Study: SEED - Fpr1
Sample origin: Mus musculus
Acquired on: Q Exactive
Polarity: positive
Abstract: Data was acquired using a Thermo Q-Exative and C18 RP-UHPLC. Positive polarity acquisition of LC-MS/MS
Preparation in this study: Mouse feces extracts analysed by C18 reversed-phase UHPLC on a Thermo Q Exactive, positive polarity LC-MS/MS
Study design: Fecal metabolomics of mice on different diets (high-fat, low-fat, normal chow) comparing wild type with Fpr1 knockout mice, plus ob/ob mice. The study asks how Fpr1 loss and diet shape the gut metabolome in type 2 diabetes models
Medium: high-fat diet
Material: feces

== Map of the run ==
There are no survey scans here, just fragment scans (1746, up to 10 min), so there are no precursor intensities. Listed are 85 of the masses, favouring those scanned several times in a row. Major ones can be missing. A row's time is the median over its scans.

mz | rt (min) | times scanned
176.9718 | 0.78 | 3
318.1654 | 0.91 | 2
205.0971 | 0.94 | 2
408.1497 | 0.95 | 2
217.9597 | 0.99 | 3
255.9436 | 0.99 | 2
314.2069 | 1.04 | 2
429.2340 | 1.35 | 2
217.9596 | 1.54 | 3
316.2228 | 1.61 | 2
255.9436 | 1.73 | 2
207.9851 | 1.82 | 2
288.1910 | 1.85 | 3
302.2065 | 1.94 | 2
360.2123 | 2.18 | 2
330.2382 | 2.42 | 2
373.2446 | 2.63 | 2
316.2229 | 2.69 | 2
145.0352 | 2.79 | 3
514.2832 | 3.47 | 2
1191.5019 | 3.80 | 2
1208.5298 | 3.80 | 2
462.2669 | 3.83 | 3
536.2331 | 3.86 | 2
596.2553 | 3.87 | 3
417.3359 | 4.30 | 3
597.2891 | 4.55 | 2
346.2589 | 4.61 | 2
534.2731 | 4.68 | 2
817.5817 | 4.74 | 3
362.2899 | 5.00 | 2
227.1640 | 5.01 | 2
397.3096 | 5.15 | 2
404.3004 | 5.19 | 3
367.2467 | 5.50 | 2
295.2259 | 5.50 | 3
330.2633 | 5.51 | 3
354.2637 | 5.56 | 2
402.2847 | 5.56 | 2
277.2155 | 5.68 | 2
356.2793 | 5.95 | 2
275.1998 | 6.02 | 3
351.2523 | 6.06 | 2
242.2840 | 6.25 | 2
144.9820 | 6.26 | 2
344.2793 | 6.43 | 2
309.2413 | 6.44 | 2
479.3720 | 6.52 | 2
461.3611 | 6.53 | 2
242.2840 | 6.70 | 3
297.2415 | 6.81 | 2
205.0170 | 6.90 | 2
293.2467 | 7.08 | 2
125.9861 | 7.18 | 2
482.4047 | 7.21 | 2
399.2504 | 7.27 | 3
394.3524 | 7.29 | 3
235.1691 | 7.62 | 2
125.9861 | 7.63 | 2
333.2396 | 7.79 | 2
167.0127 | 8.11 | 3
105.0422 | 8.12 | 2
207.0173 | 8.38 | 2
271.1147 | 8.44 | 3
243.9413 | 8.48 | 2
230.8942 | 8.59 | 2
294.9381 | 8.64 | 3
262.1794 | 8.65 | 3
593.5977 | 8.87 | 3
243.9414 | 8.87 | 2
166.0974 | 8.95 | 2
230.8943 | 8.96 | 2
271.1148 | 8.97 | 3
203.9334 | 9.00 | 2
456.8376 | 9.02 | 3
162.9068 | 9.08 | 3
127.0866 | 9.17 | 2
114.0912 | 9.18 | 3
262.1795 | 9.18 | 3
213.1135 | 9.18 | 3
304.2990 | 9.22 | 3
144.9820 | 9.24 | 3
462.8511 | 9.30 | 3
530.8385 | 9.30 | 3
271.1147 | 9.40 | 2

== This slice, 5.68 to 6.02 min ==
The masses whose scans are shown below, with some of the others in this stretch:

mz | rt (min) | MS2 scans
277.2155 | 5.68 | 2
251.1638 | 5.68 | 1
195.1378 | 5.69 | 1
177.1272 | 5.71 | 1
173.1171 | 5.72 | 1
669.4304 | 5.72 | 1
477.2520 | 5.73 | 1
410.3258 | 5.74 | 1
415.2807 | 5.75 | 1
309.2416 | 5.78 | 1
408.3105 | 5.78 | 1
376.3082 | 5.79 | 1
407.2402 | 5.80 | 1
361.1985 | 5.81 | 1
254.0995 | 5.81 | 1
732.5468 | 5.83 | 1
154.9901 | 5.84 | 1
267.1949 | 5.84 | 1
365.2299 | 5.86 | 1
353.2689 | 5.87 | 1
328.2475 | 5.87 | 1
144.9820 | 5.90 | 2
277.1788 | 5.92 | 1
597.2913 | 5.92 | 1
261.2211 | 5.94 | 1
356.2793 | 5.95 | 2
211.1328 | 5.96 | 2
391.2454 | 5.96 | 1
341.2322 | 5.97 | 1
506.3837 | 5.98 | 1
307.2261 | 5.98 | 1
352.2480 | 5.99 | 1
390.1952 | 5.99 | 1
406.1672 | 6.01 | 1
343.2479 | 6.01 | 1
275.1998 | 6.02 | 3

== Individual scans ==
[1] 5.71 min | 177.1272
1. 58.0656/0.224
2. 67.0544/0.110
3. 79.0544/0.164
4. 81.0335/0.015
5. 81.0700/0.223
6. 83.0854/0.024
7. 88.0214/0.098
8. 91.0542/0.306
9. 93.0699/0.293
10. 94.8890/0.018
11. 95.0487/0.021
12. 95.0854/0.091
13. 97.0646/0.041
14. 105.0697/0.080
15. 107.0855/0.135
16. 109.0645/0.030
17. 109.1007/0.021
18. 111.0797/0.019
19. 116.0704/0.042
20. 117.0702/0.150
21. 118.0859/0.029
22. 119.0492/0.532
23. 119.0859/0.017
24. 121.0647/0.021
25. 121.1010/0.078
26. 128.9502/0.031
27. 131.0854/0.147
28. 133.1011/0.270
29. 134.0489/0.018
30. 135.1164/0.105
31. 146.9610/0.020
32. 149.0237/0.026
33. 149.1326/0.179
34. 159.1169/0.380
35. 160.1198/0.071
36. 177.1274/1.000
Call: The ion is C12H17O+.
Peaks: 177.1274 precursor | 159.1169 C12H15+ loss of H2O | 149.1326 C11H17+ loss of CO | 135.1164 C10H15+ loss of C2H2O | 133.1011 C10H13+ loss of C2H4O | 131.0854 C10H11+ loss of C2H6O | 121.1010 C9H13+ loss of C3H4O | 119.0492 C8H7O+ loss of C4H10 | 117.0702 C9H9+ loss of C3H8O | 109.0645 C7H9O+ loss of C5H8 | 107.0855 C8H11+ loss of C4H6O | 105.0697 C8H9+ loss of C4H8O | 97.0646 C6H9O+ loss of C6H8 | 95.0854 C7H11+ loss of C5H6O | 93.0699 C7H9+ loss of C5H8O | 91.0542 C7H7+ loss of C5H10O | 83.0854 C6H11+ loss of C6H6O | 81.0700 C6H9+ loss of C6H8O | 79.0544 C6H7+ loss of C6H10O | 67.0544 C5H7+ loss of C7H10O

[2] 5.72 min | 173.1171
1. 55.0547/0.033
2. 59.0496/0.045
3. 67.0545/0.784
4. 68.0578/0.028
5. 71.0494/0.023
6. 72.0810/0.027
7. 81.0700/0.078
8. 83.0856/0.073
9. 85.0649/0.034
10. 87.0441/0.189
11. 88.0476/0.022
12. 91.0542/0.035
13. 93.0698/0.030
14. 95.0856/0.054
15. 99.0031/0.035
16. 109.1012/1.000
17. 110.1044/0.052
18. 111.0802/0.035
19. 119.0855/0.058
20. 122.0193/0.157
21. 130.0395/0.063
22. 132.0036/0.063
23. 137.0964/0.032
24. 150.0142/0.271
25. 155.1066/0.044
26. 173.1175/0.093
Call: The ion is C9H17O3+.
Peaks: 173.1175 precursor | 155.1066 C9H15O2+ loss of H2O | 119.0855 C9H11+ loss of 3 H2O | 109.1012 C8H13+ loss of CH2O2 + H2O | 95.0856 C7H11+ loss of C2H6O3 | 87.0441 C4H7O2+ loss of C5H10O | 83.0856 C6H11+ loss of C3H6O3 | 81.0700 C6H9+ loss of C3H8O3 | 67.0545 C5H7+ loss of C4H10O3 | 59.0496 C3H7O+ loss of C6H10O2

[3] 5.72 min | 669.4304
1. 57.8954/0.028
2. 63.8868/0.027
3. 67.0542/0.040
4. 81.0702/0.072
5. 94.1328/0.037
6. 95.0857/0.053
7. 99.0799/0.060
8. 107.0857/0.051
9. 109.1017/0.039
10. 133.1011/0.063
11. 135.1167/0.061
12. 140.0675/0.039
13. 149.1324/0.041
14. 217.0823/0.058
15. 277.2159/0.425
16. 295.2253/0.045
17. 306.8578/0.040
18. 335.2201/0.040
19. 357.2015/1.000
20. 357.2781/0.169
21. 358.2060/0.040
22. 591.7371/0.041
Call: By mass alone: 135.1167 C10H15+, 133.1011 C10H13+, 107.0857 C8H11+, 95.0857 C7H11+, 81.0702 C6H9+.

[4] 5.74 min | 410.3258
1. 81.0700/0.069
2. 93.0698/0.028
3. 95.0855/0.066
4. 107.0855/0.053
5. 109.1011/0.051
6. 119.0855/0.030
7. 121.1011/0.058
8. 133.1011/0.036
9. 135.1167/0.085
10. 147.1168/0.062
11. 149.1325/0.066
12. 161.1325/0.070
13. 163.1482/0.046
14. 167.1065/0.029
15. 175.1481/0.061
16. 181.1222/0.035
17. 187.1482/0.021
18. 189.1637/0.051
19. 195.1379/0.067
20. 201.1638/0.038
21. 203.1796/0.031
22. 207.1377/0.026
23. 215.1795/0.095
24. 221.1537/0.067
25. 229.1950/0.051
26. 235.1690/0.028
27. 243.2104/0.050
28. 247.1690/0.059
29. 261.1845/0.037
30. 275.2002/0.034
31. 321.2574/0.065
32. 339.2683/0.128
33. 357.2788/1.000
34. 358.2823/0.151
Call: Level 2: Deoxycholic acid | C24H40O4 | [M+NH4]+ | C1CC2CC(O)CCC2(C)C2CC(O)C3(C)C(C(C)CCC(=O)O)CCC3C12 The isomer ChenoDeoxyCholic acid (CC(CCC(=O)O)C1CCC2C3C(O)CC4CC(O)CCC4(C)C3CCC12C) fits about as well. (Steroids and steroid derivatives).
Peaks: 357.2788 C24H37O2+ loss of 2 H2O + NH3 | 339.2683 C24H35O+ | 321.2574 C24H33+ | 221.1537 C14H21O2+ loss of C10H23NO2 | 215.1795 C16H23+ | 201.1638 C15H21+ | 195.1379 C12H19O2+ | 189.1637 C14H21+ | 187.1482 C14H19+ | 181.1222 C11H17O2+ | 175.1481 C13H19+ | 163.1482 C12H19+ | 161.1325 C12H17+ | 149.1325 C11H17+ | 147.1168 C11H15+ | 135.1167 C10H15+ | 133.1011 C10H13+ | 121.1011 C9H13+ | 119.0855 C9H11+ | 109.1011 C8H13+ | 107.0855 C8H11+ | 95.0855 C7H11+ | 93.0698 C7H9+ | 81.0700 C6H9+

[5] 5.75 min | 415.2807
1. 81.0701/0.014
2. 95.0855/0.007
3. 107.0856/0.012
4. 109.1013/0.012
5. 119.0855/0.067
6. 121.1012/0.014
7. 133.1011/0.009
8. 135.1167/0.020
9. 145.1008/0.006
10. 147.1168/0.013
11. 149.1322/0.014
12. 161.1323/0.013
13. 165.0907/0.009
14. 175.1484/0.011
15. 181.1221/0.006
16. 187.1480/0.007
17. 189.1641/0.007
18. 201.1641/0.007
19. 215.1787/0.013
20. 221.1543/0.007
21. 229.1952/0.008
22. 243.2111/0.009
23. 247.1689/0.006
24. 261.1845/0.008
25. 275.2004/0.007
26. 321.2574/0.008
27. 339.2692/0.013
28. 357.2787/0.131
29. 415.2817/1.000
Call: Comes out with scan 4, and the two masses fit one molecule, C24H40O4, as [M+NH4]+ there and [M+Na]+ here. Going by this scan only: C24H40O4, [M+Na]+: ChenoDeoxyCholic acid or an isomer (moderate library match). CC(CCC(=O)O)C1CCC2C3C(O)CC4CC(O)CCC4(C)C3CCC12C The isomer Deoxycholic acid (CC(CCC(=O)O)C1CCC2C3CCC4CC(O)CCC4(C)C3CC(O)C12C) fits about as well. Compound class: Steroids and steroid derivatives.
Peaks: 415.2817 precursor | 357.2787 C24H37O2+ | 339.2692 C24H35O+ | 275.2004 C18H27O2+ loss of C6H13NaO2 | 261.1845 C17H25O2+ loss of C7H15NaO2 | 247.1689 C16H23O2+ loss of C8H17NaO2 | 243.2111 C18H27+ loss of C6H13NaO4 | 229.1952 C17H25+ loss of C7H15NaO4 | 221.1543 C14H21O2+ loss of C10H19NaO2 | 215.1787 C16H23+ | 201.1641 C15H21+ | 189.1641 C14H21+ | 187.1480 C14H19+ | 181.1221 C11H17O2+ | 175.1484 C13H19+ | 161.1323 C12H17+ | 149.1322 C11H17+ | 147.1168 C11H15+ | 135.1167 C10H15+ | 133.1011 C10H13+ | 121.1012 C9H13+ | 119.0855 C9H11+ | 109.1013 C8H13+ | 107.0856 C8H11+ | 95.0855 C7H11+

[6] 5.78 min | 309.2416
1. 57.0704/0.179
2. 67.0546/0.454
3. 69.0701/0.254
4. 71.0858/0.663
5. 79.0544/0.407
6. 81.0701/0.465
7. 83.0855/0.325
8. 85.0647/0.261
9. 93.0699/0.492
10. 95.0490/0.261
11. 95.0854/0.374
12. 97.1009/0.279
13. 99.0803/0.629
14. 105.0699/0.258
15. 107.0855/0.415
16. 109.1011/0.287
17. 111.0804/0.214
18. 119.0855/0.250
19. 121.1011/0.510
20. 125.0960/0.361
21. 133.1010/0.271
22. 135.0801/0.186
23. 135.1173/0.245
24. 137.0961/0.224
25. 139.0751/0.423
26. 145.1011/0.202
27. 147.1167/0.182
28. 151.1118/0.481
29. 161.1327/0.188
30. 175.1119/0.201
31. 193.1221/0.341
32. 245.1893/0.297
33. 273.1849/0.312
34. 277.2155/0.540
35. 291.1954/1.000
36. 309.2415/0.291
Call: The ion is C19H33O3+.
Peaks: 309.2415 precursor | 277.2155 C18H29O2+ loss of CH4O | 245.1893 C17H25O+ | 193.1221 C12H17O2+ loss of C7H16O | 161.1327 C12H17+ loss of C7H16O3 | 151.1118 C10H15O+ loss of C9H18O2 | 147.1167 C11H15+ loss of C8H18O3 | 145.1011 C11H13+ | 139.0751 C8H11O2+ loss of C11H22O | 137.0961 C9H13O+ loss of C10H20O2 | 135.1173 C10H15+ loss of C9H18O3 | 135.0801 C9H11O+ loss of C10H22O2 | 133.1010 C10H13+ loss of C9H20O3 | 125.0960 C8H13O+ loss of C11H20O2 | 121.1011 C9H13+ loss of C10H20O3 | 119.0855 C9H11+ loss of C10H22O3 | 111.0804 C7H11O+ loss of C12H22O2 | 109.1011 C8H13+ | 107.0855 C8H11+ | 105.0699 C8H9+ | 99.0803 C6H11O+ | 97.1009 C7H13+ | 95.0854 C7H11+ | 95.0490 C6H7O+ | 93.0699 C7H9+ | 85.0647 C5H9O+ | 83.0855 C6H11+ | 81.0701 C6H9+ | 79.0544 C6H7+ | 71.0858 C5H11+ | 69.0701 C5H9+ | 67.0546 C5H7+ | 57.0704 C4H9+

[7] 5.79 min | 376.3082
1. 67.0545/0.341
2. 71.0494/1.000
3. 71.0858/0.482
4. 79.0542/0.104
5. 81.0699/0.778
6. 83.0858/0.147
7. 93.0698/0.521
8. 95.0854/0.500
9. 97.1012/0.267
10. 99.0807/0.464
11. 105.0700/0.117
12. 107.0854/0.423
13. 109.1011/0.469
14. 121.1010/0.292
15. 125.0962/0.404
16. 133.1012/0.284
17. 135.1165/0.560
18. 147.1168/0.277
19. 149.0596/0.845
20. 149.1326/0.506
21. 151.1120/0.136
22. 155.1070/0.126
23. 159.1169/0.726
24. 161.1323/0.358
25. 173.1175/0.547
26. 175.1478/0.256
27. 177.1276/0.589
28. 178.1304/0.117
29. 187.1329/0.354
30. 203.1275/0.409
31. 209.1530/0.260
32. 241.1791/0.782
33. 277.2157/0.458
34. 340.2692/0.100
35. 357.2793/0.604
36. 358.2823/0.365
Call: By mass alone: 173.1175 C9H17O3+, 161.1323 C12H17+, 159.1169 C12H15+, 155.1070 C9H15O2+, 151.1120 C10H15O+, 149.1326 C11H17+, 147.1168 C11H15+, 135.1165 C10H15+, 133.1012 C10H13+, 125.0962 C8H13O+, 121.1010 C9H13+, 109.1011 C8H13+, 107.0854 C8H11+, 105.0700 C8H9+, 99.0807 C6H11O+, 97.1012 C7H13+, 95.0854 C7H11+, 93.0698 C7H9+, 83.0858 C6H11+, 81.0699 C6H9+, 79.0542 C6H7+, 71.0858 C5H11+, 71.0494 C4H7O+, 67.0545 C5H7+.

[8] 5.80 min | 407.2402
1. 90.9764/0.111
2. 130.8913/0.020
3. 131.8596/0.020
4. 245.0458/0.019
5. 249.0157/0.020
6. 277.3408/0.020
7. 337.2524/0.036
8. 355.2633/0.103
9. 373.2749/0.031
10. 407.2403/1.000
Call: Best ion formula, uncertain: C21H36NaO6+. This scan alone may not settle the call.

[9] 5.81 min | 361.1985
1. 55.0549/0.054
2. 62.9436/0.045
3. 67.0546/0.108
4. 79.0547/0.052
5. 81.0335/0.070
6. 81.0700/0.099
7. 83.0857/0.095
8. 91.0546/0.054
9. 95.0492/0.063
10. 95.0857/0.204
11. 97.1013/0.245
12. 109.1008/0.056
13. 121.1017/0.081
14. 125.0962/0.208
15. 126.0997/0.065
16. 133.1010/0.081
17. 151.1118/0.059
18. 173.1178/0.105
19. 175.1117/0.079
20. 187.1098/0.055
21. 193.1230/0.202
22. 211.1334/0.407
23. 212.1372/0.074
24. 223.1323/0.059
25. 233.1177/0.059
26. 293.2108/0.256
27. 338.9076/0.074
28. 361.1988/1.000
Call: Best ion formula, uncertain: C19H30NaO5+.
Peaks: 361.1988 precursor | 293.2108 C18H29O3+ loss of CHNaO2 | 233.1177 C14H17O3+ | 223.1323 C13H19O3+ loss of C6H11NaO2 | 211.1334 C12H19O3+ loss of C7H11NaO2 | 193.1230 C12H17O2+ loss of C7H13NaO3 | 187.1098 C11H16NaO+ loss of C8H14O4 | 175.1117 C12H15O+ loss of C7H15NaO4 | 173.1178 C9H17O3+ loss of C10H13NaO2 | 151.1118 C10H15O+ | 133.1010 C10H13+ | 125.0962 C8H13O+ | 121.1017 C9H13+ | 109.1008 C8H13+ | 97.1013 C7H13+ | 95.0857 C7H11+ | 95.0492 C6H7O+ | 91.0546 C7H7+ | 83.0857 C6H11+ | 81.0700 C6H9+ | 81.0335 C5H5O+ | 79.0547 C6H7+ | 67.0546 C5H7+ | 55.0549 C4H7+

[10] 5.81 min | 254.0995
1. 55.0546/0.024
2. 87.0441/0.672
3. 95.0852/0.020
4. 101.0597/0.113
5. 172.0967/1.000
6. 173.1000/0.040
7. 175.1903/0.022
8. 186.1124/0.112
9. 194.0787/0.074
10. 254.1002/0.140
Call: Tentatively 2-[acetyl(2-acetyloxyethyl)amino]ethyl acetate, CC(=O)OCCN(CCOC(C)=O)C(C)=O (C10H17NO5, [M+Na]+). Likely class: Carboxylic acids and derivatives.
Chance of each structure for C10H17NO5 [M+Na]+: 2-[acetyl(2-acetyloxyethyl)amino]ethyl acetate, CC(=O)OCCN(CCOC(C)=O)C(C)=O: 0.65 | other: 0.35
Peaks: 254.1002 precursor | 194.0787 C8H13NNaO3+ loss of C2H4O2 | 186.1124 C9H16NO3+ loss of CHNaO2 | 172.0967 C8H14NO3+ loss of C2H3NaO2 | 101.0597 C5H9O2+ loss of C5H8NNaO3 | 87.0441 C4H7O2+ loss of C6H10NNaO3

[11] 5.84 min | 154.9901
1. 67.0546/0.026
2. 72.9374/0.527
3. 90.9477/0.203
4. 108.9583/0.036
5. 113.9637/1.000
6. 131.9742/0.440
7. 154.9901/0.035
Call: Likely inorganic or metal-containing ion.

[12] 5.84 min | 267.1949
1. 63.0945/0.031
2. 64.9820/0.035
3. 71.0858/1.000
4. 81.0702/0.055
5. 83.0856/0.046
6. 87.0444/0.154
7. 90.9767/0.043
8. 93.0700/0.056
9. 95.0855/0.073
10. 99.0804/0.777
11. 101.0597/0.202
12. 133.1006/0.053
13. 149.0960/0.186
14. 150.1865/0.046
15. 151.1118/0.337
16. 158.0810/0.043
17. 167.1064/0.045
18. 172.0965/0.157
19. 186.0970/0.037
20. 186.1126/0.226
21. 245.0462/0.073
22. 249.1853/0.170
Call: The ion is C16H27O3+.
Peaks: 249.1853 C16H25O2+ loss of H2O | 167.1064 C10H15O2+ loss of C6H12O | 151.1118 C10H15O+ loss of C6H12O2 | 149.0960 C10H13O+ loss of C6H14O2 | 133.1006 C10H13+ loss of C6H14O3 | 101.0597 C5H9O2+ loss of C11H18O | 99.0804 C6H11O+ loss of C10H16O2 | 95.0855 C7H11+ loss of C9H16O3 | 93.0700 C7H9+ loss of C9H18O3 | 87.0444 C4H7O2+ loss of C12H20O | 83.0856 C6H11+ loss of C10H16O3 | 81.0702 C6H9+ loss of C10H18O3 | 71.0858 C5H11+ loss of C11H16O3

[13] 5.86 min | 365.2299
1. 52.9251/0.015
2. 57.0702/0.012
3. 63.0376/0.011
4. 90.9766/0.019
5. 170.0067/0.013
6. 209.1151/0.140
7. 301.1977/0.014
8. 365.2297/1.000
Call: Best ion formula, uncertain: C19H34NaO5+.
Peaks: 365.2297 precursor | 301.1977 C14H30NaO5+ loss of C5H4 | 209.1151 C10H18NaO3+ loss of C9H16O2 | 57.0702 C4H9+

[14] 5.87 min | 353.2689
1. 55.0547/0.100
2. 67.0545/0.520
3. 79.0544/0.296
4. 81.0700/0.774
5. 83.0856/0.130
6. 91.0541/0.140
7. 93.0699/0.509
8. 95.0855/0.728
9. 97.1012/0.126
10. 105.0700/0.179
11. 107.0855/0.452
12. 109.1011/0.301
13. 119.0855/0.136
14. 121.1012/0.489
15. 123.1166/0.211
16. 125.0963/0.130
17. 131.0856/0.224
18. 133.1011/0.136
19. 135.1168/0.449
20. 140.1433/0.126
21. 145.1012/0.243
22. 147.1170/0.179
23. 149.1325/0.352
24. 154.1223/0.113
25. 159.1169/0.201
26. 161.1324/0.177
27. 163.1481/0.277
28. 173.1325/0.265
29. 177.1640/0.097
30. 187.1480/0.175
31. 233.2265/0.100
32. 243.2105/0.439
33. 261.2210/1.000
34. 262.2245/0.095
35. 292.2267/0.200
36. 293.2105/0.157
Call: Tentatively the lipid MG 18:3 (C21H36O4, [M+H]+).
Peaks: 293.2105 C18H29O3+ loss of C3H8O | 261.2210 C18H29O+ loss of C3H8O3 | 243.2105 C18H27+ | 233.2265 C17H29+ loss of C4H8O4 | 187.1480 C14H19+ | 177.1640 C13H21+ loss of C8H16O4 | 173.1325 C13H17+ | 163.1481 C12H19+ loss of C9H18O4 | 161.1324 C12H17+ loss of C9H20O4 | 159.1169 C12H15+ | 149.1325 C11H17+ | 147.1170 C11H15+ | 145.1012 C11H13+ | 135.1168 C10H15+ | 133.1011 C10H13+ | 131.0856 C10H11+ | 125.0963 C8H13O+ | 123.1166 C9H15+ | 121.1012 C9H13+ | 119.0855 C9H11+ | 109.1011 C8H13+ | 107.0855 C8H11+ | 105.0700 C8H9+ | 97.1012 C7H13+ | 95.0855 C7H11+ | 93.0699 C7H9+ | 91.0541 C7H7+ | 83.0856 C6H11+ | 81.0700 C6H9+ | 79.0544 C6H7+ | 67.0545 C5H7+ | 55.0547 C4H7+

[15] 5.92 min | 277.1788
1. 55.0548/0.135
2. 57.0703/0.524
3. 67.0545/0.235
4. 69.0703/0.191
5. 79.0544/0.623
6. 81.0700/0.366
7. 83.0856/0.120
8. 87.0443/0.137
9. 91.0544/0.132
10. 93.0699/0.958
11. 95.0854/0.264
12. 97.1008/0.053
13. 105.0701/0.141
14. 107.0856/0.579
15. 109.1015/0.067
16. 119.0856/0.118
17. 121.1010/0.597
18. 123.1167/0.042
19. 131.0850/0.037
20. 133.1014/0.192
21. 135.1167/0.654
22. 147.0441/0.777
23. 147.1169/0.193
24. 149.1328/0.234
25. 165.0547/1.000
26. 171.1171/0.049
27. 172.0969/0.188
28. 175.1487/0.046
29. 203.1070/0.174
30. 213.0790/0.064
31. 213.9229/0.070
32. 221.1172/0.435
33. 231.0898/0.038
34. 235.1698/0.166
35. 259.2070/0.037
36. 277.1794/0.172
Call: Tentatively 3,5-Di-tert-butyl-4-hydroxycinnamic acid, (E)-, CC(C)(C)c1cc(C=CC(=O)O)cc(C(C)(C)C)c1O (C17H24O3, [M+H]+).
Chance of each structure for C17H24O3 [M+H]+: 3,5-Di-tert-butyl-4-hydroxycinnamic acid, (E)-, CC(C)(C)c1cc(C=CC(=O)O)cc(C(C)(C)C)c1O: 0.61 | 3-(3,5-ditert-butyl-2-hydroxyphenyl)prop-2-enoic acid, CC(C)(C)c1cc(C=CC(=O)O)c(O)c(C(C)(C)C)c1: 0.04 | 6,8-ditert-butyl-2-hydroxy-2,3-dihydrochromen-4-one, CC(C)(C)c1cc2c(c(C(C)(C)C)c1)OC(O)CC2=O: 0.03 | other: 0.32
Peaks: 277.1794 precursor | 235.1698 C15H23O2+ loss of C2H2O | 221.1172 C13H17O3+ loss of C4H8 | 203.1070 C13H15O2+ loss of C4H10O | 175.1487 C13H19+ loss of C4H6O3 | 171.1171 C13H15+ loss of C4H10O3 | 165.0547 C9H9O3+ loss of C8H16 | 149.1328 C11H17+ loss of C6H8O3 | 147.1169 C11H15+ loss of C6H10O3 | 147.0441 C9H7O2+ loss of C8H18O | 135.1167 C10H15+ loss of C7H10O3 | 133.1014 C10H13+ loss of C7H12O3 | 123.1167 C9H15+ loss of C8H10O3 | 121.1010 C9H13+ loss of C8H12O3 | 119.0856 C9H11+ loss of C8H14O3 | 109.1015 C8H13+ loss of C9H12O3 | 107.0856 C8H11+ loss of C9H14O3 | 105.0701 C8H9+ loss of C9H16O3 | 97.1008 C7H13+ loss of C10H12O3 | 95.0854 C7H11+ loss of C10H14O3 | 93.0699 C7H9+ loss of C10H16O3 | 91.0544 C7H7+ loss of C10H18O3 | 87.0443 C4H7O2+ loss of C13H18O | 83.0856 C6H11+ loss of C11H14O3 | 81.0700 C6H9+ loss of C11H16O3 | 79.0544 C6H7+ loss of C11H18O3 | 69.0703 C5H9+ | 67.0545 C5H7+ | 57.0703 C4H9+ | 55.0548 C4H7+

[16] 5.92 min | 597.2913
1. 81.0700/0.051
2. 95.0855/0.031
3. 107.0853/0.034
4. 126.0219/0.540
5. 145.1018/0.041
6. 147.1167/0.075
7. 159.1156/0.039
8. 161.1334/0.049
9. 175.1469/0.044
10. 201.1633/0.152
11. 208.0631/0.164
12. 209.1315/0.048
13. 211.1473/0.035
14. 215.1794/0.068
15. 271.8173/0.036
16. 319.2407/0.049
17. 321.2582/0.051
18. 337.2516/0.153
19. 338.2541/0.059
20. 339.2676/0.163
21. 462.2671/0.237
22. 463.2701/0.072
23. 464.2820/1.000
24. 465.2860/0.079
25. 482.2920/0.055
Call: By mass alone: 147.1167 C11H15+, 81.0700 C6H9+.

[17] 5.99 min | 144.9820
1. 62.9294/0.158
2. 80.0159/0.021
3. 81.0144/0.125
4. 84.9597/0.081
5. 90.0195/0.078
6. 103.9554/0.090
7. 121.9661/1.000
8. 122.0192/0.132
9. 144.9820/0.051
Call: Likely inorganic or metal-containing ion.

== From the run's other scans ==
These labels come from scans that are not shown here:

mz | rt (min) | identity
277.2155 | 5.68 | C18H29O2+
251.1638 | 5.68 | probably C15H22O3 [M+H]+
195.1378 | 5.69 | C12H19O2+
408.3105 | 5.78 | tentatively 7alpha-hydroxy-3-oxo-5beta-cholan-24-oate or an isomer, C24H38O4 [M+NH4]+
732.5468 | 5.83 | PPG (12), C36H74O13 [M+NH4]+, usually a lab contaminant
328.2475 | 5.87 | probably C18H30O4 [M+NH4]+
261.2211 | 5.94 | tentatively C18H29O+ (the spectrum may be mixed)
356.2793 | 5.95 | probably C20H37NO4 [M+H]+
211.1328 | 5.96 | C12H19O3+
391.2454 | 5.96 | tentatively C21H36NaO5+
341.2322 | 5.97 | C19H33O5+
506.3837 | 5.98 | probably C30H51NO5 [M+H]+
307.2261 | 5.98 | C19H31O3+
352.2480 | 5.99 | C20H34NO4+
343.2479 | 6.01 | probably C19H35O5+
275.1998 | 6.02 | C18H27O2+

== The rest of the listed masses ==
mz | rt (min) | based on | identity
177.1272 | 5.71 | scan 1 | C12H17O+
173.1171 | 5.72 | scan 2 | C9H17O3+
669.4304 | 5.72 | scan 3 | unlabelled
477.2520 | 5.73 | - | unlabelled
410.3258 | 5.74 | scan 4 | putatively Deoxycholic acid or an isomer, C24H40O4 [M+NH4]+
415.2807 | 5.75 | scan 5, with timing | tentatively ChenoDeoxyCholic acid or an isomer, C24H40O4 [M+Na]+, though it may just be [M+Na]+ of the molecule that gives 410.3258 (putatively Deoxycholic acid or an isomer)
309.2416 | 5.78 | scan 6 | C19H33O3+
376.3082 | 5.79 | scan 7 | unlabelled
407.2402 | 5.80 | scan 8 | tentatively C21H36NaO6+
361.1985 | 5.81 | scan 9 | tentatively C19H30NaO5+
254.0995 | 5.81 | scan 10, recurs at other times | tentatively 2-[acetyl(2-acetyloxyethyl)amino]ethyl acetate, C10H17NO5 [M+Na]+, usually a lab contaminant (perhaps background, or a peak's tail)
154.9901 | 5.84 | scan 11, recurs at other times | probably an inorganic or metal-containing ion (perhaps background, or a peak's tail)
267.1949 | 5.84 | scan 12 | C16H27O3+
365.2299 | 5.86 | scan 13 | tentatively C19H34NaO5+
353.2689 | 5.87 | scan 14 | tentatively MG 18:3, C21H36O4 [M+H]+
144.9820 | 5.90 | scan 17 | probably an inorganic or metal-containing ion
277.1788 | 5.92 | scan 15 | tentatively 3,5-Di-tert-butyl-4-hydroxycinnamic acid, (E)-, C17H24O3 [M+H]+, usually a lab contaminant
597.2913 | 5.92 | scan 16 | unlabelled
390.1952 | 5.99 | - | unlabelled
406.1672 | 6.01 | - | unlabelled